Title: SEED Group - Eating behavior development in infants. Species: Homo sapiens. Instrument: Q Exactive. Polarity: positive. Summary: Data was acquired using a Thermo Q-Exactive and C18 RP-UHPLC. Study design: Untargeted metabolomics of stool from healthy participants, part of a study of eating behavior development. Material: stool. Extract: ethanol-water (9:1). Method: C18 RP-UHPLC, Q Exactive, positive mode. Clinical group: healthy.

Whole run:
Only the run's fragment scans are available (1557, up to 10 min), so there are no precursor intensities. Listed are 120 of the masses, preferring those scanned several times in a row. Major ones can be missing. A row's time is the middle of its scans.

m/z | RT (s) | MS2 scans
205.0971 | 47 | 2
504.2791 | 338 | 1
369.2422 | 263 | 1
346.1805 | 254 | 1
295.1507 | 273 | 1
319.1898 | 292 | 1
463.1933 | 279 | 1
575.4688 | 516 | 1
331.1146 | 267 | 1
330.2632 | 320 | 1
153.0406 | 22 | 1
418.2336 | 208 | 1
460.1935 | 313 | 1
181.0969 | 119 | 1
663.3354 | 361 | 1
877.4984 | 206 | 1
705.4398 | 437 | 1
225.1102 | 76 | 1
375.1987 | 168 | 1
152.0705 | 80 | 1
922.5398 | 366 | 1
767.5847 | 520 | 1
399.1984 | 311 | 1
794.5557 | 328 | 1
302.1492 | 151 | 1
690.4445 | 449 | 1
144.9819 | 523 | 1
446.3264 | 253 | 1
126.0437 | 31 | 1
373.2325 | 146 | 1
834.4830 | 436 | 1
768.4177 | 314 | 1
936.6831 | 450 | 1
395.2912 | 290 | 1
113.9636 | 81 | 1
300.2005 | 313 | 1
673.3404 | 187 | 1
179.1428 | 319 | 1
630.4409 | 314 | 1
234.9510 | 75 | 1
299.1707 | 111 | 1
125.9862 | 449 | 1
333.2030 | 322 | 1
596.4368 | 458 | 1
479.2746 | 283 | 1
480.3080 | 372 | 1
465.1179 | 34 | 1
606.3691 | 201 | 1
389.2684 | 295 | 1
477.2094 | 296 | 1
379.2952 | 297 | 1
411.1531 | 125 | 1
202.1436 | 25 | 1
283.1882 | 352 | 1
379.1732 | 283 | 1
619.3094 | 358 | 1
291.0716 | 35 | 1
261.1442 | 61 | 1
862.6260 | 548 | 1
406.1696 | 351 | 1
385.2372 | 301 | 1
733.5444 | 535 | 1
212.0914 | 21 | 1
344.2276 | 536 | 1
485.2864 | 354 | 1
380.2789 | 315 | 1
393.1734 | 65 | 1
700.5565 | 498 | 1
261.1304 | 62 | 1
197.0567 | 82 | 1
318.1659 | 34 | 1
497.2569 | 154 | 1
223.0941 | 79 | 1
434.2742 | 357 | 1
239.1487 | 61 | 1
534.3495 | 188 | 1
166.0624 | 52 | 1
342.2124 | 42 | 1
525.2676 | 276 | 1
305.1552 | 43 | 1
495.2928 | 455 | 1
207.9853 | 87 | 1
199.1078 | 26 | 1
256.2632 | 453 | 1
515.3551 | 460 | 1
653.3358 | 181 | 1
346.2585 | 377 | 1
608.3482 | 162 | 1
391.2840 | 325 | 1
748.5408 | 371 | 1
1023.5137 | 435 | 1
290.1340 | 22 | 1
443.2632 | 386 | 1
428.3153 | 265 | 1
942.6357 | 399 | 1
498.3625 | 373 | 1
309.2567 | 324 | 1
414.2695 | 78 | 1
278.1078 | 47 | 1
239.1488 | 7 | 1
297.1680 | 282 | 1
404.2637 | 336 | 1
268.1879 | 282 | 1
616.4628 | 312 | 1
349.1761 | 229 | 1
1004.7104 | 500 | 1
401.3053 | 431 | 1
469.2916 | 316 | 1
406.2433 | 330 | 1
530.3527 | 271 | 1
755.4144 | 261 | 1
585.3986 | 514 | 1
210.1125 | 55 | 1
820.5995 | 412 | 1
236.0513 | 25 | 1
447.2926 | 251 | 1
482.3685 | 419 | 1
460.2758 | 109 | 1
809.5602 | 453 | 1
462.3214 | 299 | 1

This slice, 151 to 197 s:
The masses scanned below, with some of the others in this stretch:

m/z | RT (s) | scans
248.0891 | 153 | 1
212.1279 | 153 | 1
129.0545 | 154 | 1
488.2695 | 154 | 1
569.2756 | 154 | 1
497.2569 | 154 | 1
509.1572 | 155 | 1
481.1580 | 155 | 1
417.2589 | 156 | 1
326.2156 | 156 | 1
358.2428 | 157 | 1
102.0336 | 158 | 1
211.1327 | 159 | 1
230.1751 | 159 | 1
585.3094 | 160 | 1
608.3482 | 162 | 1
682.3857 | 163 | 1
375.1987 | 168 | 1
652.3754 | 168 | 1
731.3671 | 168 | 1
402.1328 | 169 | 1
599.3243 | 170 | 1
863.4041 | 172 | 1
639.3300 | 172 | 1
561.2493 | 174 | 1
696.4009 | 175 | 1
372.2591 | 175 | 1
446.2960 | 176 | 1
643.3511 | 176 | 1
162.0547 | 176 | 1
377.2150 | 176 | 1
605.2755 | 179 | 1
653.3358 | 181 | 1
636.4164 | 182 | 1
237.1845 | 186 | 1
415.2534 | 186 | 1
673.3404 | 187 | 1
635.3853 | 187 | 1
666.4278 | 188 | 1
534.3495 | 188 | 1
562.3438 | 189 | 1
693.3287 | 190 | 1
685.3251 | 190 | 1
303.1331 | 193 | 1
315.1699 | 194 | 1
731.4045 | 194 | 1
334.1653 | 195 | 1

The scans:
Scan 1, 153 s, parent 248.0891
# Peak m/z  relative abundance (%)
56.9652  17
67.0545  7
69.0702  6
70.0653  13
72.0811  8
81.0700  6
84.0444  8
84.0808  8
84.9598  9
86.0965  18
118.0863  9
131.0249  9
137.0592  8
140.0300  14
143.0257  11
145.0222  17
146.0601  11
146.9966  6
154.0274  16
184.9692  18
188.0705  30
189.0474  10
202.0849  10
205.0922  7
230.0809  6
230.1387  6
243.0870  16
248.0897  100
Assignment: Tentative composition C11H15NNaO4+.

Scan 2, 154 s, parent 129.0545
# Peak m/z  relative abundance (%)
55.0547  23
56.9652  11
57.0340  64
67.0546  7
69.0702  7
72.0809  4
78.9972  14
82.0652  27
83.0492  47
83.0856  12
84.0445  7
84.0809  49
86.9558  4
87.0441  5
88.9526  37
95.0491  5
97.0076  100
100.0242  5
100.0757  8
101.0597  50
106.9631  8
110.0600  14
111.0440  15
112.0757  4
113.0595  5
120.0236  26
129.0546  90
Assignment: Precursor loses H2O to 111.0440, CO to 101.0597, CH2O2 to 83.0492, C2H2O3 to 55.0547. Small ions: 101.0597 C5H9O2+, 84.0445 C4H6NO+, 83.0492 C5H7O+, 69.0702 C5H9+, 67.0546 C5H7+, 57.0340 C3H5O+, 55.0547 C4H7+.

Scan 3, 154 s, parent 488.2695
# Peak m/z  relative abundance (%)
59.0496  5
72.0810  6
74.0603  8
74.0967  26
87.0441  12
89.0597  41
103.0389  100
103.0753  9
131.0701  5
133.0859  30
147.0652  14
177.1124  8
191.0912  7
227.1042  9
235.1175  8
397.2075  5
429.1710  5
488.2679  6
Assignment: Composition C20H42NO12+; not identified further. Estimated probability 0.92. Class: Carboxylic acids and derivatives.
Assigned peaks:
  59.0496: C3H7O+
  87.0441: C4H7O2+
  89.0597: C4H9O2+
  103.0389: C4H7O3+
  103.0753: C5H11O2+
  131.0701: C6H11O3+
  147.0652: C6H11O4+
  177.1124: C8H17O4+
  191.0912: C8H15O5+
  235.1175: C10H19O6+
  397.2075: C17H33O10+ (C3H9NO2 lost)
  488.2679: C20H42NO12+ precursor

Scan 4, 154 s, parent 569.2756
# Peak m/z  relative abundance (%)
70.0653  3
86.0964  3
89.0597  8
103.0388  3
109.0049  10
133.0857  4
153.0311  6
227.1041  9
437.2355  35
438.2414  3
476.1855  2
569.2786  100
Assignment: Precursor loses C5H8O4 to 437.2355. Small ions: 103.0388 C4H7O3+, 89.0597 C4H9O2+, 86.0964 C5H12N+, 70.0653 C4H8N+. Often a marker: 89.0597 (polyethylene glycol unit); isomers are possible.

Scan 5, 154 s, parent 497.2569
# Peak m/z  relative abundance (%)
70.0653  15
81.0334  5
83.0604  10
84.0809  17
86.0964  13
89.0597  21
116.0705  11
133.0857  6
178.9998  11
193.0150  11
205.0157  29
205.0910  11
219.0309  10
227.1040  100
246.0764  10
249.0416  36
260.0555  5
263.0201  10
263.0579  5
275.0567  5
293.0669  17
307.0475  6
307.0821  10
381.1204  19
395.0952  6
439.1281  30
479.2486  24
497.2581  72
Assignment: Precursor loses H2O to 479.2486. Small ions: 116.0705 C5H10NO2+, 89.0597 C4H9O2+, 86.0964 C5H12N+, 84.0809 C5H10N+, 83.0604 C4H7N2+, 70.0653 C4H8N+. Often a marker: 89.0597 (polyethylene glycol unit), 84.0809 (lysine or pipecolate immonium), 70.0653 (proline immonium); isomers are possible.

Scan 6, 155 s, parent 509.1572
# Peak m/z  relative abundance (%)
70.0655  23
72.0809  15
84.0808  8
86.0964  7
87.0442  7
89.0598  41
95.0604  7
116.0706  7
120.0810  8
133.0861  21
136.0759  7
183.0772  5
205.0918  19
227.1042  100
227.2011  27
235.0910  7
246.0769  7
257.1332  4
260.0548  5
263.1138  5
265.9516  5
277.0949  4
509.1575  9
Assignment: Small ions: 136.0759 C8H10NO+, 120.0810 C8H10N+, 116.0706 C5H10NO2+, 95.0604 C5H7N2+, 89.0598 C4H9O2+, 87.0442 C4H7O2+, 86.0964 C5H12N+, 84.0808 C5H10N+, 72.0809 C4H10N+, 70.0655 C4H8N+. Often a marker: 89.0598 (polyethylene glycol unit), 70.0655 (proline immonium); isomers are possible.

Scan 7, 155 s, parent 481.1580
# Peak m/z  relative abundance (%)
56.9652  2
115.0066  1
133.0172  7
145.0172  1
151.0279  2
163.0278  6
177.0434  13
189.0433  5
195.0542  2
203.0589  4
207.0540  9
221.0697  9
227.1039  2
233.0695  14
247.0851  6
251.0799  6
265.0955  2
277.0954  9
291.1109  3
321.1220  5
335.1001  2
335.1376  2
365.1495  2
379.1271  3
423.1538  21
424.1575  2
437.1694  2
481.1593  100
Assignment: Reads as metal adduct ion. Estimated probability 0.63.

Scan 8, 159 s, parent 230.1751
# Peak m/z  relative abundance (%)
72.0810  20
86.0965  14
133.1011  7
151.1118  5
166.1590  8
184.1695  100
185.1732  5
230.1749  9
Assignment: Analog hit: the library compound | CCC=CCCCNC(C(=O)O)C(C)C | [M+H]+ | delta +15.9949 | +O. That gives C12H23NO3 ([M+H]+). Treat the relationship as a lead only.
Assigned peaks:
  72.0810: C4H10N+ (C8H14O3 lost)
  86.0965: C5H12N+ (C7H12O3 lost)
  184.1695: C11H22NO+ (CH2O2 lost)
  230.1749: C12H24NO3+ precursor

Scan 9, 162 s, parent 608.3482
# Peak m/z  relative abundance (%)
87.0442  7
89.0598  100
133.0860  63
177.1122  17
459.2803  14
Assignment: C25H54NO15+; most likely C25H50O15 as [M+NH4]+. No structure assigned. Estimated probability 0.93. Class: Organooxygen compounds.
Assigned peaks:
  87.0442: C4H7O2+
  89.0598: C4H9O2+
  177.1122: C8H17O4+
  459.2803: C20H43O11+ (C5H11NO4 lost)
Chance of each structure for C25H50O15 [M+NH4]+:
  OCCOCCOCCOCCOCCOCCOCCOCCOCCOCCOC1OCC(O)C(O)C1O (in silico), p=0.13
  OCCOCCOCCOCCOCCOCCOCCOCCOCCOCCOC1OC(CO)C(O)C1O (in silico), p=0.06
  O=C(O)OCCOCCOCCOCCOCCOCCOCCOCCOCCOCCOCCOCCO, p=0.04
  something else, p=0.77

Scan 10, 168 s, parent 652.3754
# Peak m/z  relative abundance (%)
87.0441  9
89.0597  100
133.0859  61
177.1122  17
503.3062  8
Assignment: C27H58NO16+; most likely C27H54O16 as [M+NH4]+. No structure assigned. Estimated probability 0.96. Class: Organooxygen compounds.
Assigned peaks:
  87.0441: C4H7O2+
  89.0597: C4H9O2+
  177.1122: C8H17O4+
  503.3062: C22H47O12+ (C5H11NO4 lost)
Chance of each structure for C27H54O16 [M+NH4]+:
  OCCOCCOCCOCCOCCOCCOCCOCCOCCOCCOCCOC1OCC(O)C(O)C1O (in silico), p=0.13
  OCCOCCOCCOCCOCCOCCOCCOCCOCCOCCOCCOC1OC(CO)C(O)C1O (in silico), p=0.03
  COC(=O)C(O)C(O)COCCOCCOCCOCCOCCOCCOCCOCCOCCOCCOCCO (in silico), p=0.03
  something else, p=0.81

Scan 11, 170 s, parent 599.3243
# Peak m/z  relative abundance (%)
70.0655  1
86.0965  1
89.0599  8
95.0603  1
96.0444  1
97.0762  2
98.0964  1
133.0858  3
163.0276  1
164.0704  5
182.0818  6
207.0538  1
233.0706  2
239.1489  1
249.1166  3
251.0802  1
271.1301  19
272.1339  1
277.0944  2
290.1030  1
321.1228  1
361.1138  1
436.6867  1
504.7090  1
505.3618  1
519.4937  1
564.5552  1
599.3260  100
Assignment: C25H52NaO14+; most likely C25H52O14 as [M+Na]+. No structure assigned. This ion alone may not settle the call. Estimated probability 0.92.
Assigned peaks:
  89.0599: C4H9O2+
  239.1489: C10H23O6+
  599.3260: C25H52NaO14+ precursor

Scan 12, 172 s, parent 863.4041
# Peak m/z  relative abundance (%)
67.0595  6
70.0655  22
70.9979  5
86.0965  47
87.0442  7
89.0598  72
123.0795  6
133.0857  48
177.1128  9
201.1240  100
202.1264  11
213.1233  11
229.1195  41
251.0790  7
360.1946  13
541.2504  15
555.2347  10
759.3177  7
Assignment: Small ions: 89.0598 C4H9O2+, 87.0442 C4H7O2+, 86.0965 C5H12N+, 70.0655 C4H8N+. Often a marker: 89.0598 (polyethylene glycol unit), 86.0965 (leucine or isoleucine immonium), 70.0655 (proline immonium); isomers are possible.

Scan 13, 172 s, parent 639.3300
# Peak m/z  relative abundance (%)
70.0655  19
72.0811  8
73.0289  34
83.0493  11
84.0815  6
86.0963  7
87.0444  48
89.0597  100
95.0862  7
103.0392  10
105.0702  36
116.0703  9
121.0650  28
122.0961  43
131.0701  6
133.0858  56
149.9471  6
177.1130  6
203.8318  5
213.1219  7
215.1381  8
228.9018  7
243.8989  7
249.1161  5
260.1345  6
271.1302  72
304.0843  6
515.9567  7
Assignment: Small ions: 122.0961 C8H12N+, 121.0650 C8H9O+, 116.0703 C5H10NO2+, 105.0702 C8H9+, 103.0392 C4H7O3+, 95.0862 C7H11+, 89.0597 C4H9O2+, 87.0444 C4H7O2+, 86.0963 C5H12N+, 84.0815 C5H10N+, 83.0493 C5H7O+, 73.0289 C3H5O2+, 72.0811 C4H10N+, 70.0655 C4H8N+. Often a marker: 89.0597 (polyethylene glycol unit), 70.0655 (proline immonium); isomers are possible.

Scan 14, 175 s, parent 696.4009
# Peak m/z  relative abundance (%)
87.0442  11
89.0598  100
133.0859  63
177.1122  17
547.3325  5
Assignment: C29H62NO17+; most likely C29H58O17 as [M+NH4]+. No structure assigned. Estimated probability 0.96. Class: Organooxygen compounds.
Assigned peaks:
  87.0442: C4H7O2+
  89.0598: C4H9O2+
  177.1122: C8H17O4+
  547.3325: C24H51O13+ (C5H11NO4 lost)
Chance of each structure for C29H58O17 [M+NH4]+:
  OCCOCCOCCOCCOCCOCCOCCOCCOCCOCCOCCOCCOC1OCC(O)C(O)C1O (in silico), p=0.14
  OCCOCCOCCOCCOCCOCCOCCOCCOCCOCCOCCOCCOC1OC(CO)C(O)C1O (in silico), p=0.04
  something else, p=0.82

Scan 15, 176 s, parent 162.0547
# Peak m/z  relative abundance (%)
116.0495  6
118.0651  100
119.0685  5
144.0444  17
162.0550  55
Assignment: Level 2: Indole-3-carboxylic acid | C9H7NO2 | [M+H]+ | O=C(O)c1c[nH]c2ccccc12.
Assigned peaks:
  116.0495: C8H6N+ (CH2O2 lost)
  118.0651: C8H8N+ (CO2 lost)
  144.0444: C9H6NO+ (H2O lost)
  162.0550: C9H8NO2+ precursor

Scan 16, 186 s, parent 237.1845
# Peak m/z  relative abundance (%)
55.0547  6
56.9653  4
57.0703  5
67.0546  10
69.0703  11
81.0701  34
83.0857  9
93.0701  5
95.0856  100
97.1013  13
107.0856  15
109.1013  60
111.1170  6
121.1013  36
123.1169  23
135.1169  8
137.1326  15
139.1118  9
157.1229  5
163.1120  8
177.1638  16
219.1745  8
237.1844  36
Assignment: Composition C15H25O2+; not identified further. Estimated probability 1.00.
Assigned peaks:
  55.0547: C4H7+ (C11H18O2 lost)
  57.0703: C4H9+ (C11H16O2 lost)
  67.0546: C5H7+ (C10H18O2 lost)
  69.0703: C5H9+ (C10H16O2 lost)
  81.0701: C6H9+ (C9H16O2 lost)
  83.0857: C6H11+ (C9H14O2 lost)
  93.0701: C7H9+ (C8H16O2 lost)
  95.0856: C7H11+ (C8H14O2 lost)
  97.1013: C7H13+ (C8H12O2 lost)
  107.0856: C8H11+ (C7H14O2 lost)
  109.1013: C8H13+ (C7H12O2 lost)
  111.1170: C8H15+ (C7H10O2 lost)
  121.1013: C9H13+ (C6H12O2 lost)
  123.1169: C9H15+ (C6H10O2 lost)
  135.1169: C10H15+ (C5H10O2 lost)
  137.1326: C10H17+ (C5H8O2 lost)
  139.1118: C9H15O+ (C6H10O lost)
  157.1229: C9H17O2+ (C6H8 lost)
  163.1120: C11H15O+ (C4H10O lost)
  177.1638: C13H21+ (C2H4O2 lost)
  219.1745: C15H23O+ (H2O lost)
  237.1844: C15H25O2+ precursor

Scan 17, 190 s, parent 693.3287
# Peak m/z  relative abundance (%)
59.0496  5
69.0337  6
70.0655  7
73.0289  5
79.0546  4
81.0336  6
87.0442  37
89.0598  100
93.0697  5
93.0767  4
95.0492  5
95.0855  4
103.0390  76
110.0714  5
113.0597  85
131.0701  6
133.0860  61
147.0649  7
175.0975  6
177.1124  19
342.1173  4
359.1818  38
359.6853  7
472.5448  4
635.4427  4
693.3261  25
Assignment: Small ions: 113.0597 C6H9O2+, 103.0390 C4H7O3+, 89.0598 C4H9O2+, 87.0442 C4H7O2+, 81.0336 C5H5O+, 70.0655 C4H8N+, 69.0337 C4H5O+, 59.0496 C3H7O+. Often a marker: 89.0598 (polyethylene glycol unit); isomers are possible.

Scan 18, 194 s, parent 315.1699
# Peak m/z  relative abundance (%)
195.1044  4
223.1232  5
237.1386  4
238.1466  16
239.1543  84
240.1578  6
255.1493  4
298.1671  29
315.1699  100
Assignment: C18H23N2O3+; most likely C18H22N2O3 as [M+H]+. No structure assigned. Estimated probability 0.91.
Assigned peaks:
  223.1232: C15H15N2+ (C3H8O3 lost)
  237.1386: C16H17N2+ (C2H6O3 lost)
  238.1466: C16H18N2+•
  239.1543: C16H19N2+ (C2H4O3 lost)
  255.1493: C16H19N2O+ (C2H4O2 lost)
  298.1671: C18H22N2O2+•
  315.1699: C18H23N2O3+ precursor
Chance of each structure for C18H22N2O3 [M+H]+:
  CC(=O)OC1C(C)C[N+](C)([O-])C2Cc3c[nH]c4cccc(c34)C12 (in silico), p=0.17
  CC(=O)OCC1CC2c3cccc4[nH]cc(c34)CC2[N+](C)([O-])C1, p=0.11
  something else, p=0.72

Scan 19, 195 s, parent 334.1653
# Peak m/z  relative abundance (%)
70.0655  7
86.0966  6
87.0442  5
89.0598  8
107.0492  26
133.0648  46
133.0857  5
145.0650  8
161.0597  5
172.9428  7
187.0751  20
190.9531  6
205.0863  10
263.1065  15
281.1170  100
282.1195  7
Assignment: C18H24NO5+; most likely C18H20O5 as [M+NH4]+. No structure assigned. Estimated probability 0.95.
Assigned peaks:
  87.0442: C4H7O2+
  107.0492: C7H7O+
  133.0648: C9H9O+
  145.0650: C10H9O+ (C8H15NO4 lost)
  161.0597: C10H9O2+ (C8H15NO3 lost)
  187.0751: C12H11O2+ (C6H13NO3 lost)
  205.0863: C12H13O3+ (C6H11NO2 lost)
  263.1065: C18H15O2+
  281.1170: C18H17O3+ (2 H2O + NH3 lost)

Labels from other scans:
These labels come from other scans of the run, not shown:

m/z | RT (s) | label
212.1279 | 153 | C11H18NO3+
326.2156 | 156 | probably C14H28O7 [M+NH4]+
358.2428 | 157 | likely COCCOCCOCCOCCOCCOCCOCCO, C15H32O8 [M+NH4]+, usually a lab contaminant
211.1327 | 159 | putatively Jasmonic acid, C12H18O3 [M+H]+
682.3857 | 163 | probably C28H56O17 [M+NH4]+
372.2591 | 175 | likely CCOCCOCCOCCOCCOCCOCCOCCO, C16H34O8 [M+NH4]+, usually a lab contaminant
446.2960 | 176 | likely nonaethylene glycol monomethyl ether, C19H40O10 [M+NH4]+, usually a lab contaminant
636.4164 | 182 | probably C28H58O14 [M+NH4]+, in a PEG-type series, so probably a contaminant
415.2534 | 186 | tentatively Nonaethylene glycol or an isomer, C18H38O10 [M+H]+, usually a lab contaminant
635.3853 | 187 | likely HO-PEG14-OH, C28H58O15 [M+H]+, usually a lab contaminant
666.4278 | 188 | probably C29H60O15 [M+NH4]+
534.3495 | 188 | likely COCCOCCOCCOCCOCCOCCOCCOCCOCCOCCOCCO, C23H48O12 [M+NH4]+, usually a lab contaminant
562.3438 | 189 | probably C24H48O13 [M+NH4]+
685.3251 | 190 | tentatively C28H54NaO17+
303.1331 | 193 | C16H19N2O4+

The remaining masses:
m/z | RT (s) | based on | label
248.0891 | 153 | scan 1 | tentatively C11H15NNaO4+
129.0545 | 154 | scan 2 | unassigned
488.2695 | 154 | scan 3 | C20H42NO12+
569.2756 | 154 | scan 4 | unassigned
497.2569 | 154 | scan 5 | unassigned
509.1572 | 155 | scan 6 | unassigned
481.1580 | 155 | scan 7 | probably a metal adduct ion
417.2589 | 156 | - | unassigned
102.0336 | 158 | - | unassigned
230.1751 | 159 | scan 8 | probably C12H23NO3 [M+H]+
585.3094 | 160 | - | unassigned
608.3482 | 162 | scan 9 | probably C25H50O15 [M+NH4]+
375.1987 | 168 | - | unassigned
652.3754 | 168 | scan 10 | probably C27H54O16 [M+NH4]+
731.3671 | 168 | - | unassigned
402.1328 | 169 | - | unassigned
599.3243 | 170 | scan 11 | probably C25H52O14 [M+Na]+, in a PEG-type series, so probably a contaminant
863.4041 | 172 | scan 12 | unassigned
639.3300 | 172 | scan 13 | unassigned
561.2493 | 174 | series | likely a PEG-type polymer or detergent, one of a series with steps of C2H4O
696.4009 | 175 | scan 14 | probably C29H58O17 [M+NH4]+
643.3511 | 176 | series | likely a PEG-type polymer or detergent, one of a series with steps of C2H4O
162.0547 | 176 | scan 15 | putatively Indole-3-carboxylic acid, C9H7NO2 [M+H]+
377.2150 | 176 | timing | probably [M+Na]+ of the molecule that gives 372.2591 (likely CCOCCOCCOCCOCCOCCOCCOCCO), usually a lab contaminant
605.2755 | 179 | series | likely a PEG-type polymer or detergent, one of a series with steps of C2H4O
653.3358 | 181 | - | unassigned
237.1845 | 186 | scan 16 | C15H25O2+
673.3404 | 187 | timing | probably [M+K]+ of the molecule that gives 635.3853 (likely HO-PEG14-OH), usually a lab contaminant
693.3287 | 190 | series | likely a PEG-type polymer or detergent, one of a series with steps of C2H4O
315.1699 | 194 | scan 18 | probably C18H22N2O3 [M+H]+
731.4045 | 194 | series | likely a PEG-type polymer or detergent, one of a series with steps of C2H4O
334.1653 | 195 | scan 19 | probably C18H20O5 [M+NH4]+

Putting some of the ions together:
- At 175 s, 2 masses probably come from one molecule, likely CCOCCOCCOCCOCCOCCOCCOCCO (C16H34O8), usually a lab contaminant: 372.2591 [M+NH4]+ and 377.2150 [M+Na]+.
- At 187 s, 2 masses probably come from one molecule, likely HO-PEG14-OH (C28H58O15), usually a lab contaminant: 635.3853 [M+H]+ and 673.3404 [M+K]+.